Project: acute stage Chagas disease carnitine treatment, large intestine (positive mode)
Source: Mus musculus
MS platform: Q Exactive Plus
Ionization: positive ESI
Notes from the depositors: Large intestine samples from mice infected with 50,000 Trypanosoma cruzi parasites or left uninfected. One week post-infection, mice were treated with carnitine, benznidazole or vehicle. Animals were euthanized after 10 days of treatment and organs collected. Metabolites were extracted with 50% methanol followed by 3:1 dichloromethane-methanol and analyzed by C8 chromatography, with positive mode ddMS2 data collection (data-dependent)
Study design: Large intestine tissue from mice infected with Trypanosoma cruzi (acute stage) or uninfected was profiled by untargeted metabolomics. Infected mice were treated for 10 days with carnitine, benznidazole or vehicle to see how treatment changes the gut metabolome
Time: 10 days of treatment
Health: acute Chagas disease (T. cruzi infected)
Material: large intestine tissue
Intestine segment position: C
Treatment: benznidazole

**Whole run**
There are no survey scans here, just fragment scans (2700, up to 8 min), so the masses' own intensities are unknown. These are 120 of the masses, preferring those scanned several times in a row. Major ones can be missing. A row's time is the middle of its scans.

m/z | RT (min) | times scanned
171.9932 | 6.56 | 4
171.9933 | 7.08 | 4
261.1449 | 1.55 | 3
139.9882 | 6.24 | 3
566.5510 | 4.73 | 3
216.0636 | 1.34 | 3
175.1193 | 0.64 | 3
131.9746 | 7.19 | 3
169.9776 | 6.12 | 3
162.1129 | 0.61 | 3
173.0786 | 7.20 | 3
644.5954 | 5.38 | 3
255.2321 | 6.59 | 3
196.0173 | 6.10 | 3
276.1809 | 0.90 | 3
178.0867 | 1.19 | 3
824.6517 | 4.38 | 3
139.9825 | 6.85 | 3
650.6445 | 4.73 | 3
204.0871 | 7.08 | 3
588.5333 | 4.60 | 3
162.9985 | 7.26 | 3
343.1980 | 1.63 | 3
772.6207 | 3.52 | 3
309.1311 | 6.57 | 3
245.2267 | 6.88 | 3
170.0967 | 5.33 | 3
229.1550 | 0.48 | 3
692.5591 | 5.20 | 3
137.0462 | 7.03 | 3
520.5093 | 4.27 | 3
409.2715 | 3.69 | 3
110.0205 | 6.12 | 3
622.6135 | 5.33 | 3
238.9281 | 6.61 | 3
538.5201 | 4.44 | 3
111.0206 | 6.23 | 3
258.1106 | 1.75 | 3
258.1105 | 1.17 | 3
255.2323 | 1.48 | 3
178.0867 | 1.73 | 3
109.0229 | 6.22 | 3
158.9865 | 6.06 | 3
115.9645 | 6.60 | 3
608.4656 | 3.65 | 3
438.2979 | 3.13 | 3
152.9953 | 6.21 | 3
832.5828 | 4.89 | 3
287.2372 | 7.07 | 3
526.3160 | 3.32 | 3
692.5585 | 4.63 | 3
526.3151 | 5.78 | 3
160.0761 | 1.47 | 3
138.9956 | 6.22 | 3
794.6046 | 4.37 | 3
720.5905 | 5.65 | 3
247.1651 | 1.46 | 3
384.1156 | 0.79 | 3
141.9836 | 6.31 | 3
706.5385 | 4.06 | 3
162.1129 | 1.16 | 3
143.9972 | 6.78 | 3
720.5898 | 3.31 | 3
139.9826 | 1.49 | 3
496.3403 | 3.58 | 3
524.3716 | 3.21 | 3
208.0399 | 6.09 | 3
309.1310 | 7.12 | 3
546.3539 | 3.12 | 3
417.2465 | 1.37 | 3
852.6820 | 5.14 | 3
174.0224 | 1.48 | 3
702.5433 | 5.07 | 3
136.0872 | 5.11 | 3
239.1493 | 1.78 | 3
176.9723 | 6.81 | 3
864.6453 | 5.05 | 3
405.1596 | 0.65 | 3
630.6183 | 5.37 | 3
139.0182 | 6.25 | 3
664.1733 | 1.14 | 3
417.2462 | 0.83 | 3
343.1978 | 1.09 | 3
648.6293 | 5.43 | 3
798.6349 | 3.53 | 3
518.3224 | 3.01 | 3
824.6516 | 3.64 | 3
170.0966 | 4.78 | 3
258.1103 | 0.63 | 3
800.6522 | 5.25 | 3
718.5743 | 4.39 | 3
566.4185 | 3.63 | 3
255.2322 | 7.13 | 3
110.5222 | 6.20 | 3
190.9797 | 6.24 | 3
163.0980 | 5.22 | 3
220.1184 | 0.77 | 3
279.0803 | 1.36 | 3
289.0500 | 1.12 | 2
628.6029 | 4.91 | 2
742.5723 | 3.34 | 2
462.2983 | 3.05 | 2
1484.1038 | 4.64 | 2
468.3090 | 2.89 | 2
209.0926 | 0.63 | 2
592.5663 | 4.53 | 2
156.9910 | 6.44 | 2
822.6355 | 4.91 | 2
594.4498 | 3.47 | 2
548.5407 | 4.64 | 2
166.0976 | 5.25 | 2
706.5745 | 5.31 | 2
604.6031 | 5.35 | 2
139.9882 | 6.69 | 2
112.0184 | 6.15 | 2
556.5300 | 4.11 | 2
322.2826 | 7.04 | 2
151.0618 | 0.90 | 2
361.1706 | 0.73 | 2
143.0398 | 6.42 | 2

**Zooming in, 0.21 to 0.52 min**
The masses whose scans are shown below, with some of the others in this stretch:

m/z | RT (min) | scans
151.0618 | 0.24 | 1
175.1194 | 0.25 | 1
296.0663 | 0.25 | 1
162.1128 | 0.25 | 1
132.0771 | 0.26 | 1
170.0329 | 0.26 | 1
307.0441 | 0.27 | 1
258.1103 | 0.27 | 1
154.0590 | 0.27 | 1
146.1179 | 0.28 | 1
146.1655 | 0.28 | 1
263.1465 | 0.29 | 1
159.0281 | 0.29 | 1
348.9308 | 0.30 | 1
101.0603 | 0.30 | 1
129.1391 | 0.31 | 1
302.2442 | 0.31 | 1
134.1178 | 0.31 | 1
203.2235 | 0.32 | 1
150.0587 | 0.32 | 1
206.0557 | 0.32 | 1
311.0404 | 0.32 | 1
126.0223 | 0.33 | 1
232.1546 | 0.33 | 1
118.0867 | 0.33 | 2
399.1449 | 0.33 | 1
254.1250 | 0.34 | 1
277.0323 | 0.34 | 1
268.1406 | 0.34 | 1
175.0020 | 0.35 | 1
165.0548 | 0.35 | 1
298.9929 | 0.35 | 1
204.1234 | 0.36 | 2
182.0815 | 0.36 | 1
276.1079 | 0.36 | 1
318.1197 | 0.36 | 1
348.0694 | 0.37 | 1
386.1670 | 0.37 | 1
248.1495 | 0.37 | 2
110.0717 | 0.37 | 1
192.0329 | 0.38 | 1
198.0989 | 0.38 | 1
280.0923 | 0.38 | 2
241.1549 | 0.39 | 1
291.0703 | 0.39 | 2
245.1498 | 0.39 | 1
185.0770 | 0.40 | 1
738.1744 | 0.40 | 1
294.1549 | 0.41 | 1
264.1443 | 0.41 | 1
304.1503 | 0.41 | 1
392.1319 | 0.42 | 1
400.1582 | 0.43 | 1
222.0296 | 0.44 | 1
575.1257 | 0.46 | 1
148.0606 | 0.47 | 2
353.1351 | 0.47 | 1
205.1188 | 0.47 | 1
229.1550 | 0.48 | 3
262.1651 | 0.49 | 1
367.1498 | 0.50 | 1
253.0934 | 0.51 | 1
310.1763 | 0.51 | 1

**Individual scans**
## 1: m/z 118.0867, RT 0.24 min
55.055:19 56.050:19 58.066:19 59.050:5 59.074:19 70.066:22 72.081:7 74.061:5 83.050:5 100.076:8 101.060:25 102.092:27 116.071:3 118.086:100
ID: Ion formula C5H12NO2+; adduct and structure open. Possibly formed in the source. (p = 1.00).
Fragment ions: 55.055: C4H7+ (CH5NO2 lost) | 59.050: C3H7O+ (C2H5NO lost) | 83.050: C5H7O+ (H2O + NH3 lost) | 101.060: C5H9O2+ (NH3 lost) | 118.086: C5H12NO2+ precursor

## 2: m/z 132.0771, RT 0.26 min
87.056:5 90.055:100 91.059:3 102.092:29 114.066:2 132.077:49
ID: Likely Creatine, CN(CC(=O)O)C(=N)N (C4H9N3O2, [M+H]+). (p = 0.83).
Ranked candidates for C4H9N3O2 [M+H]+: Creatine, CN(CC(=O)O)C(=N)N 0.83 | not listed 0.17
Fragment ions: 87.056: C3H7N2O+ (CH3NO lost) | 90.055: C3H8NO2+ (CH2N2 lost) | 132.077: C4H10N3O2+ precursor

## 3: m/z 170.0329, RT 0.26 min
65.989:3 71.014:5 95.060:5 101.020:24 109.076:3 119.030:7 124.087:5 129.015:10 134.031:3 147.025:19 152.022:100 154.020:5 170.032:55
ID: Likely Creatine, CN(CC(=O)O)C(=N)N (C4H9N3O2, [M+K]+). (p = 0.80). Class: Carboxylic acids and derivatives. Another ion of the same compound would help confirm this.
Fragment ions: 152.022: C4H7KN3O+ (H2O lost) | 170.032: C4H9KN3O2+ precursor

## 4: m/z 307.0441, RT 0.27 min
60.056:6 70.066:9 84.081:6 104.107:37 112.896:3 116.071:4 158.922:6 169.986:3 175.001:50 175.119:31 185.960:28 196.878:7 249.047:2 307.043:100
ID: Losses from the precursor: C5H8O4 to 175.001. By mass alone: 116.071 C5H10NO2+, 104.107 C5H14NO+, 84.081 C5H10N+, 70.066 C4H8N+.

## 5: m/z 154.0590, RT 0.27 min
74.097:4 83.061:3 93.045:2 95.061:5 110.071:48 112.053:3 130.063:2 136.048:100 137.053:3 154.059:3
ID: Comes out with scan 3, and the two masses fit one molecule, C4H9N3O2, as [M+K]+ there and [M+Na]+ here. Likely Creatine, CN(CC(=O)O)C(=N)N (C4H9N3O2, [M+Na]+). Another ion of the same compound would help confirm this. (p = 0.80).
Fragment ions: 136.048: C4H7N3NaO+ (H2O lost) | 154.059: C4H9N3NaO2+ precursor

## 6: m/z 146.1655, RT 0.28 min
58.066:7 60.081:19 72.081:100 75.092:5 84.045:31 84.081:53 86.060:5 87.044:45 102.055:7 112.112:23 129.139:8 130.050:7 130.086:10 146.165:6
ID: [M+H]+ of C7H19N3: spermidine, NCCCCNCCCN. Some main peaks are unassigned, so the spectrum may be mixed.

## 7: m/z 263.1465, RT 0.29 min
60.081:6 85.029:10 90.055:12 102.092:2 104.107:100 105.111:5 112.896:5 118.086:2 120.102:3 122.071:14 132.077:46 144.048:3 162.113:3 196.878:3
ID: Elutes with scan 3, and the two masses fit one molecule, C4H9N3O2, as [M+K]+ there and [2M+H]+ here. Tentatively Creatine, CN(CC(=O)O)C(=N)N (C4H9N3O2, [2M+H]+). Another ion of the same compound would help confirm this. (p = 0.58).
Fragment ions: 60.081: C3H10N+ | 85.029: C4H5O2+ | 90.055: C3H8NO2+ | 104.107: C5H14NO+ | 122.071: C6H8N3+ | 132.077: C4H10N3O2+

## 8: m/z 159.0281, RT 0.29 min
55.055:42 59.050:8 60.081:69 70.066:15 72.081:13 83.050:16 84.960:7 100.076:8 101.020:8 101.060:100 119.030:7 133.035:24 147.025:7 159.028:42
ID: By mass alone: 83.050 C5H7O+, 59.050 C3H7O+, 55.055 C4H7+.

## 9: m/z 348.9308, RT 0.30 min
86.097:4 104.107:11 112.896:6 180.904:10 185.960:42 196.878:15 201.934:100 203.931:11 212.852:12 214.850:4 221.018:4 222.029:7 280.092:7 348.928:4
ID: Likely inorganic or metal-containing ion. (p = 0.80)

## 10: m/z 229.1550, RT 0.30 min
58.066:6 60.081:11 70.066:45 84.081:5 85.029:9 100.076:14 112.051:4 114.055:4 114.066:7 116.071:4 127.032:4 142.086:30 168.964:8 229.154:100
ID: Tentatively Tmap, CC(C(=O)N1CCCC1C(=O)[O-])[N+](C)(C)C (C11H21N2O3, [M]+). (p = 0.64). Class: Carboxylic acids and derivatives.
Ranked candidates for C11H20N2O3 [M]+: Tmap, CC(C(=O)N1CCCC1C(=O)[O-])[N+](C)(C)C 0.64 | not listed 0.36
Fragment ions: 58.066: C3H8N+ | 60.081: C3H10N+ | 70.066: C4H8N+ | 84.081: C5H10N+ | 85.029: C4H5O2+ | 100.076: C5H10NO+ | 114.055: C5H8NO2+ | 116.071: C5H10NO2+ | 142.086: C7H12NO2+ (C4H9NO lost) | 229.154: C11H21N2O3+ precursor

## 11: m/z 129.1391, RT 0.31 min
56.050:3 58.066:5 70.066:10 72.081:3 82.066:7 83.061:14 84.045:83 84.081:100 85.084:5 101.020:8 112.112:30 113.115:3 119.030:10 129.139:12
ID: Elutes with scan 6, and together they fit one molecule, C7H19N3, as [M+H]+ there and [M+H-NH3]+ here. So this ion is probably C7H17N2+.
Ranked candidates for C7H16N2 [M+H]+: 3-pyrrolidin-1-ylpropan-1-amine, NCCCN1CCCC1 0.12 | 1,5-diazonane, C1CCNCCCNC1 0.04 | not listed 0.84
Fragment ions: 58.066: C3H8N+ (C4H9N lost) | 70.066: C4H8N+ (C3H9N lost) | 84.081: C5H10N+ (C2H7N lost) | 112.112: C7H14N+ (NH3 lost) | 129.139: C7H17N2+ precursor

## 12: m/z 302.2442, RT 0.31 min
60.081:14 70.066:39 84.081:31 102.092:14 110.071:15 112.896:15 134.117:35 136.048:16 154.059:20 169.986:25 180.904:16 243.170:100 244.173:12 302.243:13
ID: Best ion formula, uncertain: C15H32N3O3+. (p = 0.54).
Fragment ions: 60.081: C3H10N+ | 70.066: C4H8N+ | 84.081: C5H10N+ | 102.092: C5H12NO+ | 110.071: C5H8N3+ | 134.117: C6H16NO2+ | 243.170: C12H23N2O3+ (C3H9N lost) | 302.243: C15H32N3O3+ precursor

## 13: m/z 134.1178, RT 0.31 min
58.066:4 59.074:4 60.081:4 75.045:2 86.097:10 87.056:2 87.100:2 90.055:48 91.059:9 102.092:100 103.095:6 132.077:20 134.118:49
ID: Ion C6H16NO2+, likely [M]+ of C6H16NO2; structure open. A better scan would help confirm this. (p = 0.70).
Ranked candidates for C6H16NO2 [M]+: COC(O)C[N+](C)(C)C (in silico) 0.16 | not listed 0.84
Fragment ions: 58.066: C3H8N+ (C3H8O2 lost) | 60.081: C3H10N+ (C3H6O2 lost) | 86.097: C5H12N+ (CH4O2 lost) | 90.055: C3H8NO2+ (C3H8 lost) | 102.092: C5H12NO+ (CH4O lost) | 134.118: C6H16NO2+ precursor

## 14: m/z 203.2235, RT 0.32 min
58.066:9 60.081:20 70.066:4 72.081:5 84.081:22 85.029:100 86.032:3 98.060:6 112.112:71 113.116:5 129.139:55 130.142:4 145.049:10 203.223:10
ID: [M+H]+ of C10H26N4: Spermine, NCCCNCCCCNCCCN. Some main peaks are unassigned, so the spectrum may be mixed.

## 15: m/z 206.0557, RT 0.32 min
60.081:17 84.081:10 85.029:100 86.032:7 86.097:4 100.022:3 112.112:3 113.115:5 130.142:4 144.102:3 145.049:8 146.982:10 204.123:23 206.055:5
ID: Ion formula C5H14NNaO4P+; adduct and structure open. Another ion of the same compound would help confirm this.

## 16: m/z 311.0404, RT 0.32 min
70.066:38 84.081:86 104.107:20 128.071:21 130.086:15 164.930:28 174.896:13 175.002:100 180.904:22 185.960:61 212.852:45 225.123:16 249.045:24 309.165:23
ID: By mass alone: 104.107 C5H14NO+, 84.081 C5H10N+, 70.066 C4H8N+.

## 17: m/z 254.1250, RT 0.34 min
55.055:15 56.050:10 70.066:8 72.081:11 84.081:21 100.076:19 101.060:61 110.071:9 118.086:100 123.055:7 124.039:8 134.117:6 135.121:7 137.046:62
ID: Best ion formula, uncertain: C10H16N5O3+. A better scan would help confirm this. (p = 0.69).
Ranked candidates for C10H12N4O3 [M+NH4]+: Didanosine, O=c1nc[nH]c2c1ncn2C1CCC(CO)O1 0.24 | not listed 0.76
Fragment ions: 55.055: C4H7+ | 56.050: C3H6N+ | 70.066: C4H8N+ | 72.081: C4H10N+ | 84.081: C5H10N+ | 100.076: C5H10NO+ | 101.060: C5H9O2+ | 110.071: C5H8N3+ | 118.086: C5H12NO2+ | 123.055: C6H7N2O+ | 124.039: C6H6NO2+ | 137.046: C5H5N4O+

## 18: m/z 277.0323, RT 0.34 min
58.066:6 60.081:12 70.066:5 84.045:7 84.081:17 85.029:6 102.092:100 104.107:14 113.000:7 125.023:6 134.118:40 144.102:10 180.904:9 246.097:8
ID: By mass alone: 85.029 C4H5O2+, 84.045 C4H6NO+, 70.066 C4H8N+, 60.081 C3H10N+, 58.066 C3H8N+.

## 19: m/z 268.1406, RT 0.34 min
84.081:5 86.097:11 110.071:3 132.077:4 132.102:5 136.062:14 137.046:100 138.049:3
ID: Ion C11H18N5O3+, likely [M+H]+ of C11H17N5O3; structure open. (p = 0.89).
Fragment ions: 84.081: C5H10N+ | 86.097: C5H12N+ | 132.077: C4H10N3O2+ | 132.102: C6H14NO2+ | 136.062: C5H6N5+ | 137.046: C5H5N4O+

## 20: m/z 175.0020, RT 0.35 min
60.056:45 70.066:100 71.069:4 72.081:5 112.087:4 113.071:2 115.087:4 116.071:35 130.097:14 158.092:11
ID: Not annotated.

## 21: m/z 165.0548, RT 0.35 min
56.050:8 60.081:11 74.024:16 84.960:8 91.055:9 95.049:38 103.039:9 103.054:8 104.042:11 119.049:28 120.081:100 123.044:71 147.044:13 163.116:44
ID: Losses from the precursor: H2O to 147.044, C2H2O to 123.044, CH2O2 to 119.049. By mass alone: 103.054 C8H7+, 95.049 C6H7O+, 91.055 C7H7+, 60.081 C3H10N+, 56.050 C3H6N+.

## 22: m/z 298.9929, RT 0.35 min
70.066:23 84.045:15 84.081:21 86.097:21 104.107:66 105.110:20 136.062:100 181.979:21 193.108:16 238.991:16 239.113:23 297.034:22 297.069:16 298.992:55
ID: By mass alone: 86.097 C5H12N+, 84.081 C5H10N+, 84.045 C4H6NO+, 70.066 C4H8N+.

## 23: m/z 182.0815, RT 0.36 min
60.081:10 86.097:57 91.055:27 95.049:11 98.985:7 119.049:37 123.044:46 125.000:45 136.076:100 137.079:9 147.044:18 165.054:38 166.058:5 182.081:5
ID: Level 3: C9H11NO3 | [M+H]+ | Tyrosine or isomer | c1cc(CC(N)C(=O)O)ccc1O.
Fragment ions: 91.055: C7H7+ (C2H5NO3 lost) | 95.049: C6H7O+ (C3H5NO2 lost) | 119.049: C8H7O+ (CH5NO2 lost) | 123.044: C7H7O2+ (C2H5NO lost) | 136.076: C8H10NO+ (CH2O2 lost) | 147.044: C9H7O2+ (H2O + NH3 lost) | 165.054: C9H9O3+ (NH3 lost) | 182.081: C9H12NO3+ precursor

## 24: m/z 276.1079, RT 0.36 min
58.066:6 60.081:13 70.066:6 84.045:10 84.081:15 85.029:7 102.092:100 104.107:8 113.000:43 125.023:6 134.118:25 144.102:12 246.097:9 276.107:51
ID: By mass alone: 134.118 C6H16NO2+, 104.107 C5H14NO+, 102.092 C5H12NO+, 85.029 C4H5O2+, 84.081 C5H10N+, 84.045 C4H6NO+, 70.066 C4H8N+, 60.081 C3H10N+, 58.066 C3H8N+.

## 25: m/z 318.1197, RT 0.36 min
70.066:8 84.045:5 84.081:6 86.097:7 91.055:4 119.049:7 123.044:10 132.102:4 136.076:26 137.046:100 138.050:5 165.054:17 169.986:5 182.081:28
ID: Candidate ion formulas, none certain: C14H24NO3S2+ 0.83. If right, neutral C14H23NO3S2, [M+H]+. If C14H24NO3S2+: assigned ions: 182.081 C9H12NO3+, 165.054 C9H9O3+, 137.046 C5H13S2+, 136.076 C8H10NO+, 132.102 C6H14NO2+, 123.044 C7H7O2+, 119.049 C8H7O+, 91.055 C7H7+, 86.097 C5H12N+, 84.081 C5H10N+, 84.045 C4H6NO+, 70.066 C4H8N+.

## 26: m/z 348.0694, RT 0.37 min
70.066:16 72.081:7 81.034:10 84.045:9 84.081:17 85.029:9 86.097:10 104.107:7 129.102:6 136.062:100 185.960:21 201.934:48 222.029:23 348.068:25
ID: Ion C10H15N5O7P+, likely [M+H]+ of C10H14N5O7P; structure open. (p = 0.90).
Ranked candidates for C10H14N5O7P [M+H]+: 2'-Adenylic acid, Nc1ncnc2c1ncn2C1OC(CO)C(O)C1OP(=O)(O)O 0.26 | 3'-AMP, Nc1ncnc2c1ncn2C1OC(CO)C(OP(=O)(O)O)C1O 0.11 | not listed 0.63
Fragment ions: 70.066: C4H8N+ | 72.081: C4H10N+ | 81.034: C5H5O+ | 84.045: C4H6NO+ | 84.081: C5H10N+ | 85.029: C4H5O2+ | 86.097: C5H12N+ | 129.102: C6H13N2O+ | 348.068: C10H15N5O7P+ precursor

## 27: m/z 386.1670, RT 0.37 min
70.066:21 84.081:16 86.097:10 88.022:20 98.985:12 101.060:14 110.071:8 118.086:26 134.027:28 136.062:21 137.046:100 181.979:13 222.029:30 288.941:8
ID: By mass alone: 118.086 C5H12NO2+, 110.071 C5H8N3+, 101.060 C5H9O2+, 86.097 C5H12N+, 84.081 C5H10N+, 70.066 C4H8N+.

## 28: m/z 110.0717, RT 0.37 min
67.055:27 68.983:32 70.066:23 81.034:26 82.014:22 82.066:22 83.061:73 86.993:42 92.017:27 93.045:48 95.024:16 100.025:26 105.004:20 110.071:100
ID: Ion C5H8N3+, likely [M+H]+ of C5H7N3; structure open.

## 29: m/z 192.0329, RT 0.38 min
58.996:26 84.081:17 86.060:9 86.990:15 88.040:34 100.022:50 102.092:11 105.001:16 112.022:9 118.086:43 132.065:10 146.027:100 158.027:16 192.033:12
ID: Ion C6H10NO4S+, likely [M+H]+ of C6H9NO4S; structure open. (p = 0.92).
Ranked candidates for C6H9NO4S [M+H]+: 2-methyl-1,3-thiazolidine-2,4-dicarboxylic acid, CC1(C(=O)O)NC(C(=O)O)CS1 0.30 | 2-(carboxymethyl)-1,3-thiazolidine-4-carboxylic acid, O=C(O)CC1NC(C(=O)O)CS1 0.12 | thiomorpholine-3,5-dicarboxylic acid, O=C(O)C1CSCC(C(=O)O)N1 0.09 | thiomorpholine-2,5-dicarboxylic acid, O=C(O)C1CSC(C(=O)O)CN1 0.05 | not listed 0.44
Fragment ions: 58.996: C2H3S+ | 84.081: C5H10N+ | 86.060: C4H8NO+ | 86.990: C3H3OS+ | 88.040: C3H6NO2+ | 100.022: C4H6NS+ (C2H4O4 lost) | 105.001: C3H5O2S+ (C3H5NO2 lost) | 112.022: C5H6NS+ (CH4O4 lost) | 132.065: C5H10NO3+ (COS lost) | 146.027: C5H8NO2S+ (CH2O2 lost) | 192.033: C6H10NO4S+ precursor

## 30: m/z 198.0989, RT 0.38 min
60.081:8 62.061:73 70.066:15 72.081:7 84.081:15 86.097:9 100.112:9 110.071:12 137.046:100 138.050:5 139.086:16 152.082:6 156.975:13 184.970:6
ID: By mass alone: 152.082 C7H10N3O+, 110.071 C5H8N3+, 86.097 C5H12N+, 72.081 C4H10N+, 70.066 C4H8N+, 62.061 C2H8NO+, 60.081 C3H10N+.

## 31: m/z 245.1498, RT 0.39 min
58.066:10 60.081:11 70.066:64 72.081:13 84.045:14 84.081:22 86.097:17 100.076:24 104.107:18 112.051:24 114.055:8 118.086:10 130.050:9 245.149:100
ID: Ion formula C11H21N2O4+; adduct and structure open. (p = 0.99). Class: Carboxylic acids and derivatives.
Fragment ions: 58.066: C3H8N+ | 60.081: C3H10N+ | 70.066: C4H8N+ | 72.081: C4H10N+ | 84.045: C4H6NO+ | 84.081: C5H10N+ | 86.097: C5H12N+ | 100.076: C5H10NO+ | 104.107: C5H14NO+ | 118.086: C5H12NO2+ | 130.050: C5H8NO3+ | 245.149: C11H21N2O4+ precursor

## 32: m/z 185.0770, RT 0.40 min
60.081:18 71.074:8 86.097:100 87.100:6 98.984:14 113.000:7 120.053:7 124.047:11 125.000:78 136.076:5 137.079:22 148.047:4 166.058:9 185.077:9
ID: [M]+ of C5H15NO4P: Phosphocholine, C[N+](C)(C)CCOP(=O)([O-])O. What was isolated is the M+1 isotope of that ion. (p = 0.90)

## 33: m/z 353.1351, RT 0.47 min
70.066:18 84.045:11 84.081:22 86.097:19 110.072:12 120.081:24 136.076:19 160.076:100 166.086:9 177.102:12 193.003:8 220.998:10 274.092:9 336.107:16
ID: Losses from the precursor: C6H8O6 to 177.102. By mass alone: 120.081 C8H10N+, 110.072 C5H8N3+, 86.097 C5H12N+, 84.081 C5H10N+, 84.045 C4H6NO+, 70.066 C4H8N+.

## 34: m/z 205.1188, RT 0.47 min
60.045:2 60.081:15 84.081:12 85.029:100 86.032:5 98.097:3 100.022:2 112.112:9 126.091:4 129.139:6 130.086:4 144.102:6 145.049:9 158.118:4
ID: Best ion formula, uncertain: C8H17N2O4+. (p = 0.54).
Ranked candidates for C8H17N2O4 [M]+: (2-carbamoyloxy-3-carboxypropyl)-trimethylazanium, C[N+](C)(C)CC(CC(=O)O)OC(N)=O 0.11 | not listed 0.89
Fragment ions: 60.081: C3H10N+ | 84.081: C5H10N+ | 85.029: C4H5O2+ | 112.112: C7H14N+ (CH3NO4 lost) | 144.102: C7H14NO2+ (CH3NO2 lost) | 145.049: C6H9O4+ (C2H8N2 lost)

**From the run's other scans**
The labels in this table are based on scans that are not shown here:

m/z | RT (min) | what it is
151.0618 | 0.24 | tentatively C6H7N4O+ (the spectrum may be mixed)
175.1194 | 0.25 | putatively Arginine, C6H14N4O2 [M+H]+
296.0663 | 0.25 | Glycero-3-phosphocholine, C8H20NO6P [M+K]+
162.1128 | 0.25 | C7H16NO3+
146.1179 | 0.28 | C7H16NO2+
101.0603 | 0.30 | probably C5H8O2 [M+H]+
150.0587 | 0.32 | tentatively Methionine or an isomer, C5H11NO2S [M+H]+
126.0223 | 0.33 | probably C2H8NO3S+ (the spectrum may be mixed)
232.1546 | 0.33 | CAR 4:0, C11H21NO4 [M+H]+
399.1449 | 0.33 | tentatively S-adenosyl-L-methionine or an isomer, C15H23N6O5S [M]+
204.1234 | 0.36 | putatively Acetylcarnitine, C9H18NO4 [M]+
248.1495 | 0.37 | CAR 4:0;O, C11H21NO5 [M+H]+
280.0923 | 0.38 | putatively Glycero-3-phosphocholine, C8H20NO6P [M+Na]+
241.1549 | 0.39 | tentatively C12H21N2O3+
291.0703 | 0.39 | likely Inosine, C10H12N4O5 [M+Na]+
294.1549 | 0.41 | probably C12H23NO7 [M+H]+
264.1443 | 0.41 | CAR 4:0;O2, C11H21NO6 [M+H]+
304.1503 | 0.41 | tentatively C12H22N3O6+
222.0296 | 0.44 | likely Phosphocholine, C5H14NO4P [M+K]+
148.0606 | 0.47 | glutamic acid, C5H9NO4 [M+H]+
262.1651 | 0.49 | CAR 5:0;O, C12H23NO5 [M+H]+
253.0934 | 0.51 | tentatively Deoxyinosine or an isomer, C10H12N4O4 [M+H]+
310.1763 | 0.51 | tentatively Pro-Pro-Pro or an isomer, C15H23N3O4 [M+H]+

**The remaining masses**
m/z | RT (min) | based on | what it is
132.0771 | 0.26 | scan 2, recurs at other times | likely Creatine, C4H9N3O2 [M+H]+ (perhaps background, or a peak's tail)
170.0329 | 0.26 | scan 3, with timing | probably [M+K]+ of the molecule that gives 154.0590 (likely Creatine)
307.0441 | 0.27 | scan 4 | unknown
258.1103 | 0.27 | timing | probably [M+H]+ of the molecule that gives 296.0663 (Glycero-3-phosphocholine)
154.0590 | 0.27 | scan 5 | likely Creatine, C4H9N3O2 [M+Na]+
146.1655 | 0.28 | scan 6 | likely spermidine, C7H19N3 [M+H]+ (the spectrum may be mixed)
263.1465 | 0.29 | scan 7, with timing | probably [2M+H]+ of the molecule that gives 154.0590 (likely Creatine)
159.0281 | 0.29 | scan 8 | unknown
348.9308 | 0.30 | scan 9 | probably an inorganic or metal-containing ion
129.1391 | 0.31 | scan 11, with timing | probably [M+H-NH3]+ of the molecule that gives 146.1655 (likely spermidine)
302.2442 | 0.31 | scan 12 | tentatively C15H32N3O3+
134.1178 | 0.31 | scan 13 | probably C6H16NO2 [M]+
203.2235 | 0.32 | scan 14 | likely Spermine, C10H26N4 [M+H]+ (the spectrum may be mixed)
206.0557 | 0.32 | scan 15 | probably C5H14NNaO4P+
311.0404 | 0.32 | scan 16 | unknown
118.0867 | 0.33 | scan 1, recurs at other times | C5H12NO2+ (perhaps background, or a peak's tail)
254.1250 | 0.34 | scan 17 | tentatively C10H16N5O3+
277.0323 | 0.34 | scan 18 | unknown
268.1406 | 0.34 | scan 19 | probably C11H17N5O3 [M+H]+
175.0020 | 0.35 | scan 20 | unknown
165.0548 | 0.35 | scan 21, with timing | probably [M+H-NH3]+ of the molecule that gives 182.0815 (tentatively Tyrosine or an isomer)
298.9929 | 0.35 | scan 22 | unknown
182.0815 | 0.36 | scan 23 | tentatively Tyrosine or an isomer, C9H11NO3 [M+H]+
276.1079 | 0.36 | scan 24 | unknown
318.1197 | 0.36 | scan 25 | unknown
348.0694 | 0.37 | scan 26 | probably C10H14N5O7P [M+H]+
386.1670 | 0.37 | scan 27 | unknown
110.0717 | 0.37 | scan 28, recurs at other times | probably C5H7N3 [M+H]+ (perhaps background, or a peak's tail)
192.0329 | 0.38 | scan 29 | probably C6H9NO4S [M+H]+
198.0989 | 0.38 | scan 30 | unknown
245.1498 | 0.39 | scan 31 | C11H21N2O4+
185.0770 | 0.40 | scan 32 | perhaps an isotope peak of C5H15NO4P+
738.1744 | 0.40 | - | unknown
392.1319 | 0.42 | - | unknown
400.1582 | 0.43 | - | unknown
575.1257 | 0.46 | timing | probably [2M+K]+ of the molecule that gives 291.0703 (likely Inosine)
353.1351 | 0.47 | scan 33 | unknown
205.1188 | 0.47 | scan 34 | tentatively C8H17N2O4+
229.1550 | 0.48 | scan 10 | tentatively Tmap, C11H21N2O3 [M]+
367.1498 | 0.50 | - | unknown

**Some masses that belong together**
- At 0.25 min, 2 masses probably come from one molecule, Glycero-3-phosphocholine (C8H20NO6P): 296.0663 [M+K]+ and 258.1103 [M+H]+.
- At 0.27 min, 3 masses probably come from one molecule, likely Creatine (C4H9N3O2): 154.0590 [M+Na]+, 170.0329 [M+K]+ and 263.1465 [2M+H]+.
- At 0.28 min, 2 masses probably come from one molecule, likely spermidine (C7H19N3): 146.1655 [M+H]+ and 129.1391 [M+H-NH3]+.
- At 0.36 min, 2 masses probably come from one molecule, tentatively Tyrosine or an isomer (C9H11NO3): 182.0815 [M+H]+ and 165.0548 [M+H-NH3]+.
- At 0.39 min, 2 masses probably come from one molecule, likely Inosine (C10H12N4O5): 291.0703 [M+Na]+ and 575.1257 [2M+K]+.